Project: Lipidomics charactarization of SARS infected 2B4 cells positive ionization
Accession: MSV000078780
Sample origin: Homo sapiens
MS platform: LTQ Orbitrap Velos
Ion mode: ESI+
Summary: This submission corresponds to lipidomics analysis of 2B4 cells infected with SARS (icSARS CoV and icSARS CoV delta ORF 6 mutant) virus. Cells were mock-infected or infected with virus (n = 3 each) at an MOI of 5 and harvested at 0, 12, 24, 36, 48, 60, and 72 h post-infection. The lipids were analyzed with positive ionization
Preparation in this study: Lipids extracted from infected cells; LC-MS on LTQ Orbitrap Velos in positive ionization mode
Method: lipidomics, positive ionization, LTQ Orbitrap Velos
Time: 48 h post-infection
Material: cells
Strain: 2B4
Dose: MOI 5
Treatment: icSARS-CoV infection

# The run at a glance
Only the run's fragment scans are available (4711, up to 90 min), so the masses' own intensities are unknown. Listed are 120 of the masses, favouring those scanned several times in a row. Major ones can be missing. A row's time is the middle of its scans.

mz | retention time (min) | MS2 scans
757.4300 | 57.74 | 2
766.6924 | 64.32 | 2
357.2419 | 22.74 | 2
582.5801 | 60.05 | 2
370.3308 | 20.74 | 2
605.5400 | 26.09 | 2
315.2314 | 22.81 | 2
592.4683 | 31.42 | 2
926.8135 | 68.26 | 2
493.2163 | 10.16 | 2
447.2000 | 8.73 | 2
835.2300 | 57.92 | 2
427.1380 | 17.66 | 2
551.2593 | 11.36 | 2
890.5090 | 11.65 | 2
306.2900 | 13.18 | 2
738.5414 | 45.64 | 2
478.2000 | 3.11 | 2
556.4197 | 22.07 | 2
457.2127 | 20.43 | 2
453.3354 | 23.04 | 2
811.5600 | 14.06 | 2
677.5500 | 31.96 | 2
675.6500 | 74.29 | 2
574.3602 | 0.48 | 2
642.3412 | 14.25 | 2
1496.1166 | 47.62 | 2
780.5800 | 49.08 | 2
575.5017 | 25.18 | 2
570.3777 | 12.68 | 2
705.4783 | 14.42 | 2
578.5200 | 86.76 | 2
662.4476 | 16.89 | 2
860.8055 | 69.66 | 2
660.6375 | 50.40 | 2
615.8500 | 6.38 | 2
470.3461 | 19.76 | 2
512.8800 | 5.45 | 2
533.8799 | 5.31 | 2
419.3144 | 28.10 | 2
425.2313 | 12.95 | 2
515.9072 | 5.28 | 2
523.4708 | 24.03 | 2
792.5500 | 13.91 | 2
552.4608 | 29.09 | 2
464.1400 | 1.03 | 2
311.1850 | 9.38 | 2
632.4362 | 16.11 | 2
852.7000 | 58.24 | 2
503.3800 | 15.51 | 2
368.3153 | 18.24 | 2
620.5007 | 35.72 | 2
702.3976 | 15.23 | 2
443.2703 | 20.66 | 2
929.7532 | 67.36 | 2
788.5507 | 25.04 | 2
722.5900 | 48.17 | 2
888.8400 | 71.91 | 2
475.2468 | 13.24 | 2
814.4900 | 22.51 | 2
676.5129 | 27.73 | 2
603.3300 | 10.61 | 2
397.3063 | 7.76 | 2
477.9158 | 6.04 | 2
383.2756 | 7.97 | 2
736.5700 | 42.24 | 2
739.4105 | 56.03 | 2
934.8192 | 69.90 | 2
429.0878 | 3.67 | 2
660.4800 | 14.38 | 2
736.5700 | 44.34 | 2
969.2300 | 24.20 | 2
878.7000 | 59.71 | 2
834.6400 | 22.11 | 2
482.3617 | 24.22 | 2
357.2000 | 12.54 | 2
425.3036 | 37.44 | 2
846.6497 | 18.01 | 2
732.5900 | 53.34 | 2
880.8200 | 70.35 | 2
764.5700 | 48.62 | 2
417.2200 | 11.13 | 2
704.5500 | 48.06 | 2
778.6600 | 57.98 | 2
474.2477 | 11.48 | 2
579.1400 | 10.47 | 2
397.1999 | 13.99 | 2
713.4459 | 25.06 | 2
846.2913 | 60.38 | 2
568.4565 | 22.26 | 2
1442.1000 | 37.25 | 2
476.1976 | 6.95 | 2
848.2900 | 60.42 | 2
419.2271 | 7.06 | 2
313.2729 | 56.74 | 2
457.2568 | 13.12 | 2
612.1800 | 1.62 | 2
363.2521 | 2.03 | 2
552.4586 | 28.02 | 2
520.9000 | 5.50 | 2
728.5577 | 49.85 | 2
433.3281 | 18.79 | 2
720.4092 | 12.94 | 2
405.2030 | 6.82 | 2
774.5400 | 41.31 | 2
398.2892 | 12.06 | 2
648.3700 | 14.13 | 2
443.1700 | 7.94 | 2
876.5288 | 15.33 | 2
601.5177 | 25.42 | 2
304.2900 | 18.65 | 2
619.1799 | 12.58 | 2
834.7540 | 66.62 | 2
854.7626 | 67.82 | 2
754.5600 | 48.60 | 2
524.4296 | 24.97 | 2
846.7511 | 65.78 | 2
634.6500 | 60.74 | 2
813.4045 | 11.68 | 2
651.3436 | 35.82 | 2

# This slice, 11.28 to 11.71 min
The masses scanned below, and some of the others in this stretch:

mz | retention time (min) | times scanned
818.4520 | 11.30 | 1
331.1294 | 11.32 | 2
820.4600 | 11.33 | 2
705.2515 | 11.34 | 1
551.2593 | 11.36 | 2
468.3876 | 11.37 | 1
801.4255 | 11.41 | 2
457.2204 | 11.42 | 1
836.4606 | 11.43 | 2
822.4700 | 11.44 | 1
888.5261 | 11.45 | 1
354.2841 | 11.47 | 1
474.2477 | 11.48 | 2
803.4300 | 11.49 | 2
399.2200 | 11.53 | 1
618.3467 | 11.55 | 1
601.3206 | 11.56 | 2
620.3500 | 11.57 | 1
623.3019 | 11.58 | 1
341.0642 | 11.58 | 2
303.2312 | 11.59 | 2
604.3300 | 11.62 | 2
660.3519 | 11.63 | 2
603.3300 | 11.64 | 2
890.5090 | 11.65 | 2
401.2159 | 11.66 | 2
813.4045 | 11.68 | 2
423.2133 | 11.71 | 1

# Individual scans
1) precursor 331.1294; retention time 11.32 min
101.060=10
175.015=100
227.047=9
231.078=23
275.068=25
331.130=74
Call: Ion formula probably C15H24O6P+. Confidence 0.50.
Candidates for C15H23O6P [M+H]+, with the chance of each: CCCCOP(=O)(OCC1(CO)COC1)Oc1ccccc1 (in silico) (0.15); other (0.85)
Peak formulas, by exact mass: 331.130 C15H24O6P+ (precursor); 275.068 C11H16O6P+; 231.078 C10H16O4P+; 227.047 C10H12O4P+; 175.015 C6H8O4P+; 101.060 C5H9O2+

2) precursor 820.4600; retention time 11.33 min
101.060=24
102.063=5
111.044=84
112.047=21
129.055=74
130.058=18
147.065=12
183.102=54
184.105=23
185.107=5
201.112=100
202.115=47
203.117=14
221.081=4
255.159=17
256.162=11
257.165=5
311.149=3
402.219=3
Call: Ion formula probably C40H68NO16+. What was isolated is the M+2 isotope of that ion. Confidence 0.52.

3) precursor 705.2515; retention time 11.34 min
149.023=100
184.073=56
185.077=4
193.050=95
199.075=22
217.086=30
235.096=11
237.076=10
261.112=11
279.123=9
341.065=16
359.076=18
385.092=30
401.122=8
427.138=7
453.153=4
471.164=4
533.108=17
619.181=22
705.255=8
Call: Tentative formulas, best first: C38H41O13+, score 0.58. The first would be C38H40O13 as [M+H]+. Under C38H41O13+: assigned product ions: 619.181 C33H31O12+, 533.108 C28H21O11+, 427.138 C23H23O8+, 401.122 C21H21O8+, 385.092 C20H17O8+, 359.076 C18H15O8+, 341.065 C18H13O7+, 279.123 C15H19O5+, 261.112 C15H17O4+, 237.076 C12H13O5+, 235.096 C13H15O4+, 217.086 C13H13O3+, 199.075 C13H11O2+, 193.050 C10H9O4+, 149.023 C8H5O3+.

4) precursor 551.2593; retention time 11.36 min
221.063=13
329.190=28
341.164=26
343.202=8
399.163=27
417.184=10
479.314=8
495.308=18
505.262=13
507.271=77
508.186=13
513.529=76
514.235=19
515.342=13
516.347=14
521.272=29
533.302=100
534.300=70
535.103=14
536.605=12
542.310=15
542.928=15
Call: Ion formula probably C30H40NaO8+. A better scan would help confirm this.

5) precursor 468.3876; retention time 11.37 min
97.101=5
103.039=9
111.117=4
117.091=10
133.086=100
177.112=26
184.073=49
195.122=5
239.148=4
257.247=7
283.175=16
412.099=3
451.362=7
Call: By mass alone: 133.086 C6H13O3+, 117.091 C6H13O2+, 103.039 C4H7O3+, 97.101 C7H13+.

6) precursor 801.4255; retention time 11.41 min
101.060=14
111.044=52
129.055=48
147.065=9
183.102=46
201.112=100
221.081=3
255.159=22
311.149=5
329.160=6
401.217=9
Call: Ion formula probably C40H65O16+. Confidence 0.82.
Candidates, with the chance of each: (AA-BD)2 cylic, O=C1CCCCC(=O)OCCCCOC(=O)CCCCC(=O)OCCCCO1 as [2M+H]+ (0.17); O=C1CCCCC(=O)OCCCCOC(=O)CCCCC(=O)OCCCCOC(=O)CCCCC(=O)OCCCCOC(=O)CCCCC(=O)OCCCCO1 as [M+H]+ (0.11); CC1COC(=O)CCCCC(=O)OCC(C)COC(=O)CCCCC(=O)OC1 as [2M+H]+ (in silico) (0.03); CC1OC(=O)CCCCC(=O)OC(C)C(C)OC(=O)CCCCC(=O)OC1C as [2M+H]+ (in silico) (0.03); other (0.66)
Peak formulas, by exact mass: 401.217 C20H33O8+; 329.160 C16H25O7+; 311.149 C16H23O6+; 255.159 C14H23O4+; 201.112 C10H17O4+; 183.102 C10H15O3+; 147.065 C6H11O4+; 129.055 C6H9O3+; 111.044 C6H7O2+; 101.060 C5H9O2+

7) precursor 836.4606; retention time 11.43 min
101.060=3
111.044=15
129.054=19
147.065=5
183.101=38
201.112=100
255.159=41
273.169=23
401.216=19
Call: Ion C40H70NO17+, likely [M+NH4]+ of C40H66O17; structure open. Confidence 0.78.
Candidates for C40H66O17 [M+NH4]+, with the chance of each: O=C(O)CCCCC(=O)OCCCCOC(=O)CCCCC(=O)OCCCCOC(=O)CCCCC(=O)OCCCCOC(=O)CCCCC(=O)OCCCCO (in silico) (0.20); other (0.80)
Peak formulas, by exact mass: 401.216 C20H33O8+; 273.169 C14H25O5+; 255.159 C14H23O4+; 201.112 C10H17O4+; 183.101 C10H15O3+; 147.065 C6H11O4+; 129.054 C6H9O3+; 111.044 C6H7O2+

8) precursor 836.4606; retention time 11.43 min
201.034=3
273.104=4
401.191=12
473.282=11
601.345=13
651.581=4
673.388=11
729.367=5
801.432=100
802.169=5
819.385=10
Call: Ion formula probably C40H70NO17+. A better scan would help confirm this.

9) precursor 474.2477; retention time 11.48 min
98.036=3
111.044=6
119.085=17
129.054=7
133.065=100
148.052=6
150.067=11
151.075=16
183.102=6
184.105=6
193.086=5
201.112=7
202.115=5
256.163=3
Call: Ion formula probably C26H36NO7+. A better scan would help confirm this. Confidence 0.74.
Peak formulas, by exact mass: 201.112 C10H17O4+; 193.086 C11H13O3+; 183.102 C10H15O3+; 151.075 C9H11O2+; 150.067 C9H10O2+•; 133.065 C9H9O+; 129.054 C6H9O3+; 119.085 C9H11+; 111.044 C6H7O2+

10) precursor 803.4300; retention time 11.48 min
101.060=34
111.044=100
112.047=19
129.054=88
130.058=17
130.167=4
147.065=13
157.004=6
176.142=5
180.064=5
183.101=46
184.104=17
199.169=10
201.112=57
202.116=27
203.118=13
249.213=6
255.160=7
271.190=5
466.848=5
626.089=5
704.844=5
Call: Ion formula probably C40H65O16+. What was isolated is the M+2 isotope of that ion. Confidence 0.64.

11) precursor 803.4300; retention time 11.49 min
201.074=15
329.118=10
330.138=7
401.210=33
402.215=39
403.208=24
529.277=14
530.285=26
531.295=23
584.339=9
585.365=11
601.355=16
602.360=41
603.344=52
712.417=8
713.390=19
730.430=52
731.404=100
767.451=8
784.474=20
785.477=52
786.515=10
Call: Ion formula probably C40H65O16+. What was isolated is the M+2 isotope of that ion.

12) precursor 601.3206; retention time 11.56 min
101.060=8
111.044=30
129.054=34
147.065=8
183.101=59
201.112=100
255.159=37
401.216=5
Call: Likely (AA-BD)3 cyclic, O=C1CCCCC(=O)OCCCCOC(=O)CCCCC(=O)OCCCCOC(=O)CCCCC(=O)OCCCCO1 or a close isomer (C30H48O12, [M+H]+). Confidence 0.77. Likely class: Carboxylic acids and derivatives.
Candidates for C30H48O12 [M+H]+, with the chance of each: (AA-BD)3 cyclic, O=C1CCCCC(=O)OCCCCOC(=O)CCCCC(=O)OCCCCOC(=O)CCCCC(=O)OCCCCO1 (0.40); other (0.60)
Peak formulas, by exact mass: 401.216 C20H33O8+; 255.159 C14H23O4+; 201.112 C10H17O4+; 183.101 C10H15O3+; 147.065 C6H11O4+; 129.054 C6H9O3+; 111.044 C6H7O2+; 101.060 C5H9O2+

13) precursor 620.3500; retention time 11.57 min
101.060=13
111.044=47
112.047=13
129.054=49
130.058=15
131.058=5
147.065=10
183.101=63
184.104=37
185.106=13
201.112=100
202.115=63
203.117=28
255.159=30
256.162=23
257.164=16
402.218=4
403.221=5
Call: By mass alone: 129.054 C6H9O3+, 111.044 C6H7O2+, 101.060 C5H9O2+.

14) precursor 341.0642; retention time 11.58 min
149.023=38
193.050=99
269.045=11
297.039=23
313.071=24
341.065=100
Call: Composition C18H13O7+; not identified further. Confidence 0.98.
Candidates for C18H14O8 [M+H-H2O]+, with the chance of each: O=C(O)c1ccccc1C(=O)OCCOC(=O)c1ccccc1C(=O)O (0.35); other (0.65)
Peak formulas, by exact mass: 341.065 C18H13O7+ (precursor); 313.071 C17H13O6+; 297.039 C16H9O6+; 269.045 C15H9O5+; 193.050 C10H9O4+; 149.023 C8H5O3+

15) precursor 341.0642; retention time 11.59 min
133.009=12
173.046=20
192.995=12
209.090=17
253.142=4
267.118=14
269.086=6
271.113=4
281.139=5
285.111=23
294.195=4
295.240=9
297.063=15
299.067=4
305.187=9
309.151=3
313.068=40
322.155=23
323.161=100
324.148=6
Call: Composition C18H13O7+; not identified further. A better scan would help confirm this. Much of the strong signal is not assigned to this ion.

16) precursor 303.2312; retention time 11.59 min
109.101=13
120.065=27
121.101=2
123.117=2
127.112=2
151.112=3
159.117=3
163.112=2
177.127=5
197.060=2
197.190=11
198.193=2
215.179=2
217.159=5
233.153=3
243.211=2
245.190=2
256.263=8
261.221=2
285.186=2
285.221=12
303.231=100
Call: Composition C20H31O2+; not identified further. Confidence 1.00.
Candidates for C20H30O2 [M+H]+, with the chance of each: Mibolerone, CC1CC2=CC(=O)CCC2C2CCC3(C)C(CCC3(C)O)C12 (0.28); other (0.72)
Peak formulas, by exact mass: 303.231 C20H31O2+ (precursor); 285.221 C20H29O+; 261.221 C18H29O+; 245.190 C17H25O+; 243.211 C18H27+; 233.153 C15H21O2+; 217.159 C15H21O+; 215.179 C16H23+; 197.190 C13H25O+; 177.127 C12H17O+; 163.112 C11H15O+; 159.117 C12H15+; 151.112 C10H15O+; 127.112 C8H15O+; 123.117 C9H15+; 121.101 C9H13+; 109.101 C8H13+

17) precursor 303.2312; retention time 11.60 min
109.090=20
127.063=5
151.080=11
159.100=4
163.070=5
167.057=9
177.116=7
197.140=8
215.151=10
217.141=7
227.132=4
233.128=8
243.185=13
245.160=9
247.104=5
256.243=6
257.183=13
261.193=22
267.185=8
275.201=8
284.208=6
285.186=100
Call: Composition C20H31O2+; not identified further. A better scan would help confirm this. Much of the strong signal is not assigned to this ion.

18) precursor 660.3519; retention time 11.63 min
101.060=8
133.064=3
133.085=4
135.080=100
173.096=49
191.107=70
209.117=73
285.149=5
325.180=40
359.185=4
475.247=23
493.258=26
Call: [M+NH4]+ of C39H46O8, probably CC(C)(c1ccc(OCC(O)CO)cc1)c1ccc(OCC(O)COc2ccc(C(C)(C)c3ccc(OCC4CO4)cc3)cc2)cc1. Confidence 0.77.
Candidates for C39H46O8 [M+NH4]+, with the chance of each: CC(C)(c1ccc(OCC(O)CO)cc1)c1ccc(OCC(O)COc2ccc(C(C)(C)c3ccc(OCC4CO4)cc3)cc2)cc1 (0.77); other (0.23)
Peak formulas, by exact mass: 493.258 C30H37O6+; 475.247 C30H35O5+; 325.180 C21H25O3+; 285.149 C18H21O3+; 209.117 C12H17O3+; 191.107 C12H15O2+; 173.096 C12H13O+; 135.080 C9H11O+; 101.060 C5H9O2+

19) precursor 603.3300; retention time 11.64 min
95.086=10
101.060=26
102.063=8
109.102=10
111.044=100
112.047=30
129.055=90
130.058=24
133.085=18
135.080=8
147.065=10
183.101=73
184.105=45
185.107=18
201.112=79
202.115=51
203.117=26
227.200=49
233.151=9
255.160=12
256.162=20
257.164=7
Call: By mass alone: 147.065 C6H11O4+, 135.080 C9H11O+, 129.055 C6H9O3+, 111.044 C6H7O2+, 109.102 C8H13+, 101.060 C5H9O2+, 95.086 C7H11+.

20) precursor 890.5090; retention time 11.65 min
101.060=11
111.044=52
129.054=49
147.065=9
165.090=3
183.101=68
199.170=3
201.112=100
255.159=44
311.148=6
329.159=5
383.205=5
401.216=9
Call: By mass alone: 129.054 C6H9O3+, 111.044 C6H7O2+, 101.060 C5H9O2+.

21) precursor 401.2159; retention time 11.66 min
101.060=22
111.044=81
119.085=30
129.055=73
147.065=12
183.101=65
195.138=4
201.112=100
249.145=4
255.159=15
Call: Composition C20H33O8+; not identified further. Confidence 1.00. Likely class: Carboxylic acids and derivatives.
Peak formulas, by exact mass: 255.159 C14H23O4+; 201.112 C10H17O4+; 195.138 C12H19O2+; 183.101 C10H15O3+; 147.065 C6H11O4+; 129.055 C6H9O3+; 119.085 C9H11+; 111.044 C6H7O2+; 101.060 C5H9O2+

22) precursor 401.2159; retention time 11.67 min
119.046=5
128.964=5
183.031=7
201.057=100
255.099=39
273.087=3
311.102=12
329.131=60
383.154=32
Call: Composition C20H33O8+; not identified further. A better scan would help confirm this. Much of the strong signal is not assigned to this ion.

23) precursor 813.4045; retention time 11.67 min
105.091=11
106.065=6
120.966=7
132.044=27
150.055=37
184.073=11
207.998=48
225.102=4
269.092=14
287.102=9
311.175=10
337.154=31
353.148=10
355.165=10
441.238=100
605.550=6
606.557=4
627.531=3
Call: By mass alone: 106.065 C7H8N+, 105.091 C5H13O2+.

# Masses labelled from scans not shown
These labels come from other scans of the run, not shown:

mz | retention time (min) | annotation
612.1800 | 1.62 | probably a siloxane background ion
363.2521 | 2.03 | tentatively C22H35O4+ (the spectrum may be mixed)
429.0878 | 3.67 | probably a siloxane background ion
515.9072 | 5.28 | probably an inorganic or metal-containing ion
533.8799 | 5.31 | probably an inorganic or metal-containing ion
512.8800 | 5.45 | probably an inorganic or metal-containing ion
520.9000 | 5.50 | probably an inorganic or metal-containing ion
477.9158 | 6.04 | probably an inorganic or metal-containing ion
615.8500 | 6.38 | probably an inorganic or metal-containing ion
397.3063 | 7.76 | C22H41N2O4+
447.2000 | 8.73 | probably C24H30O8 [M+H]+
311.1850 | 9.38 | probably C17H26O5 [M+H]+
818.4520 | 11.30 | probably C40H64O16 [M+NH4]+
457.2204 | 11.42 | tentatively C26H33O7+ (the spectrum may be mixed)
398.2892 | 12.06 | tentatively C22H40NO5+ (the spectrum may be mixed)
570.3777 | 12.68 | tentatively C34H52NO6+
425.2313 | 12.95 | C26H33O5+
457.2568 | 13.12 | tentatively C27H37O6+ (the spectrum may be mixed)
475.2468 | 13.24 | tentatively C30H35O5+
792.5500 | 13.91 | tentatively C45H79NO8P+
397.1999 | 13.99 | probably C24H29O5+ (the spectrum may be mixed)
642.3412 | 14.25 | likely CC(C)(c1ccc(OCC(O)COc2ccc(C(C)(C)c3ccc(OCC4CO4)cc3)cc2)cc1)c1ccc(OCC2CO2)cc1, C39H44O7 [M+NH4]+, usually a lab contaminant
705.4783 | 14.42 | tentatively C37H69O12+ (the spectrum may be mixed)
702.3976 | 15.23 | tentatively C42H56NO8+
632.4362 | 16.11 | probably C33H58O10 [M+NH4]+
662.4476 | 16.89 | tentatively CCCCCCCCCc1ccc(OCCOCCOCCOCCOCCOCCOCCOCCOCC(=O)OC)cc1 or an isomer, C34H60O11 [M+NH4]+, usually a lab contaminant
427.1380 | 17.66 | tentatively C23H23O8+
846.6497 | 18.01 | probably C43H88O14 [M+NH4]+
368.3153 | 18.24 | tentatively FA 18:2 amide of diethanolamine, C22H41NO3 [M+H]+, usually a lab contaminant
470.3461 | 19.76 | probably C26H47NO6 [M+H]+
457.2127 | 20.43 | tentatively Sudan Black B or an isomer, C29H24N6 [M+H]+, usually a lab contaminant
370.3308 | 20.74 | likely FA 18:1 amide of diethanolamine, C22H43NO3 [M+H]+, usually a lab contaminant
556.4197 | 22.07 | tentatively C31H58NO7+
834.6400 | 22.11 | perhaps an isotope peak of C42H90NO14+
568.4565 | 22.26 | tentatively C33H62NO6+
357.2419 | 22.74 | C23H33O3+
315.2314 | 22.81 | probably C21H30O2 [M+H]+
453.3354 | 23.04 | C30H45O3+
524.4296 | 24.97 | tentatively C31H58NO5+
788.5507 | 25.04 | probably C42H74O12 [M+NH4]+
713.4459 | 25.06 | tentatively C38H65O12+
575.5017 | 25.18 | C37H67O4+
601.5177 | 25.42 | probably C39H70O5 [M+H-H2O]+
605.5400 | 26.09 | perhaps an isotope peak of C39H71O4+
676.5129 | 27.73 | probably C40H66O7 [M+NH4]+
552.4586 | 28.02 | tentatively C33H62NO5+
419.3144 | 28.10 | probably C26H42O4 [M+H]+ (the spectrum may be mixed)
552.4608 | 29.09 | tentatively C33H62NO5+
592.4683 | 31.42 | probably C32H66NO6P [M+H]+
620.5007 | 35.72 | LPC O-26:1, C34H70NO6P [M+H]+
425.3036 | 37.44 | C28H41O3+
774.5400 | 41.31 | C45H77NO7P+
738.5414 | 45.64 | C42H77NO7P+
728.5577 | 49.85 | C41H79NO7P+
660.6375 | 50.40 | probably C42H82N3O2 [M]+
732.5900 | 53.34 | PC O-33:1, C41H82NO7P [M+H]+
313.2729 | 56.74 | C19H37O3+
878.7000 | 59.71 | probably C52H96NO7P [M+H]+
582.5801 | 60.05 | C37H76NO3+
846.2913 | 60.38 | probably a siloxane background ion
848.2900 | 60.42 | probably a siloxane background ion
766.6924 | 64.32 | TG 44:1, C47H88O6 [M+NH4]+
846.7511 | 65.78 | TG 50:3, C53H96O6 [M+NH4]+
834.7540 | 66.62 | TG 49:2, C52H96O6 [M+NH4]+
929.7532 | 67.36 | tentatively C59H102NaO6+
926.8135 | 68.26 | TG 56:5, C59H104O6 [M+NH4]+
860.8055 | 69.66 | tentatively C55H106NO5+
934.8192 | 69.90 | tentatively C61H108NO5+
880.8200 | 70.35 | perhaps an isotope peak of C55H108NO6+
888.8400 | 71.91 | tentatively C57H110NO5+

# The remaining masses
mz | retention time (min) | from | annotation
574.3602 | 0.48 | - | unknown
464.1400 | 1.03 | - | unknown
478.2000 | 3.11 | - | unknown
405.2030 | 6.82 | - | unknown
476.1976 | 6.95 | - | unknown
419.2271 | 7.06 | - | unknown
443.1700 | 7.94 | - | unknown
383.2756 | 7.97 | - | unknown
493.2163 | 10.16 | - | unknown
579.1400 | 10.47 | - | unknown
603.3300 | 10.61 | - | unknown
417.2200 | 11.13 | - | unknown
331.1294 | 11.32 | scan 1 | tentatively C15H24O6P+
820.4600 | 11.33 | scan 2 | perhaps an isotope peak of C40H68NO16+
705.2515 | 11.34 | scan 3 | unknown
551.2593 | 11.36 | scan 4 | tentatively C30H40NaO8+
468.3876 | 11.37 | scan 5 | unknown
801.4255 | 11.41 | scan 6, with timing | probably [M+H-H2O]+ of the molecule that gives 836.4606 (C40H66O17)
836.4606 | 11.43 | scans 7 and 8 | probably C40H66O17 [M+NH4]+
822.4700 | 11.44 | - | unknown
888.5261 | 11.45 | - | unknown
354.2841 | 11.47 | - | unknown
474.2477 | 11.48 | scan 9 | tentatively C26H36NO7+
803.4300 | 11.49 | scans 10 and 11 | perhaps an isotope peak of C40H65O16+
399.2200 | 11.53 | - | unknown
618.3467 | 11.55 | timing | probably [M+NH4]+ of the molecule that gives 601.3206 (likely (AA-BD)3 cyclic or an isomer), usually a lab contaminant
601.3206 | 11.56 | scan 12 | likely (AA-BD)3 cyclic or an isomer, C30H48O12 [M+H]+, usually a lab contaminant
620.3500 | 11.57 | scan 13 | unknown
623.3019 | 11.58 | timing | probably [M+Na]+ of the molecule that gives 601.3206 (likely (AA-BD)3 cyclic or an isomer), usually a lab contaminant
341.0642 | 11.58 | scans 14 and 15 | C18H13O7+
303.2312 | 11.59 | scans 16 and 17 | C20H31O2+
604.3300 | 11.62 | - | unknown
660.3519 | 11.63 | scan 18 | likely CC(C)(c1ccc(OCC(O)CO)cc1)c1ccc(OCC(O)COc2ccc(C(C)(C)c3ccc(OCC4CO4)cc3)cc2)cc1, C39H46O8 [M+NH4]+, usually a lab contaminant
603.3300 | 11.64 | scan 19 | unknown
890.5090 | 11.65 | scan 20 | unknown
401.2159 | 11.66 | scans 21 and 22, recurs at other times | C20H33O8+ (perhaps background, or a peak's tail)
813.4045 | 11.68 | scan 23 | unknown
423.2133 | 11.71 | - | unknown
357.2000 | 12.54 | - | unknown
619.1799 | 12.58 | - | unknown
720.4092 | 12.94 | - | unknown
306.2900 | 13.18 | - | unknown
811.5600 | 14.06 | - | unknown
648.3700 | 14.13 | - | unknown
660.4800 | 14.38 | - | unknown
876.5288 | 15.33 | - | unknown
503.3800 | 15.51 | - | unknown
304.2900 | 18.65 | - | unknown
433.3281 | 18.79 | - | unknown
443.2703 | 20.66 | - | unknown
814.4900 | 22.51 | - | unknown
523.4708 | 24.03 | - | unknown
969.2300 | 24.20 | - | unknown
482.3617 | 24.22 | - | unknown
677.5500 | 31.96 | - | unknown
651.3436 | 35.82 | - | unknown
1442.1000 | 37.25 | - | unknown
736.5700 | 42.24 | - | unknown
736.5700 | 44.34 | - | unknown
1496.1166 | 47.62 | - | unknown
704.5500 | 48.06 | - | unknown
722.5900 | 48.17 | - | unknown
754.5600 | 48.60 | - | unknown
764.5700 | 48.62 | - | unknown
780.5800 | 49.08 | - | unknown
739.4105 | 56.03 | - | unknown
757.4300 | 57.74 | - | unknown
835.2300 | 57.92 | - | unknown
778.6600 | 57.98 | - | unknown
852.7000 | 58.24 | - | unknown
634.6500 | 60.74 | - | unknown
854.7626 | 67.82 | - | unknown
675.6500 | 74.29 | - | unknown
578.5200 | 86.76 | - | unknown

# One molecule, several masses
- At 11.43 min, 2 masses probably come from one molecule, C40H66O17: 836.4606 [M+NH4]+ and 801.4255 [M+H-H2O]+.
- At 11.56 min, 3 masses probably come from one molecule, likely (AA-BD)3 cyclic or an isomer (C30H48O12), usually a lab contaminant: 601.3206 [M+H]+, 623.3019 [M+Na]+ and 618.3467 [M+NH4]+.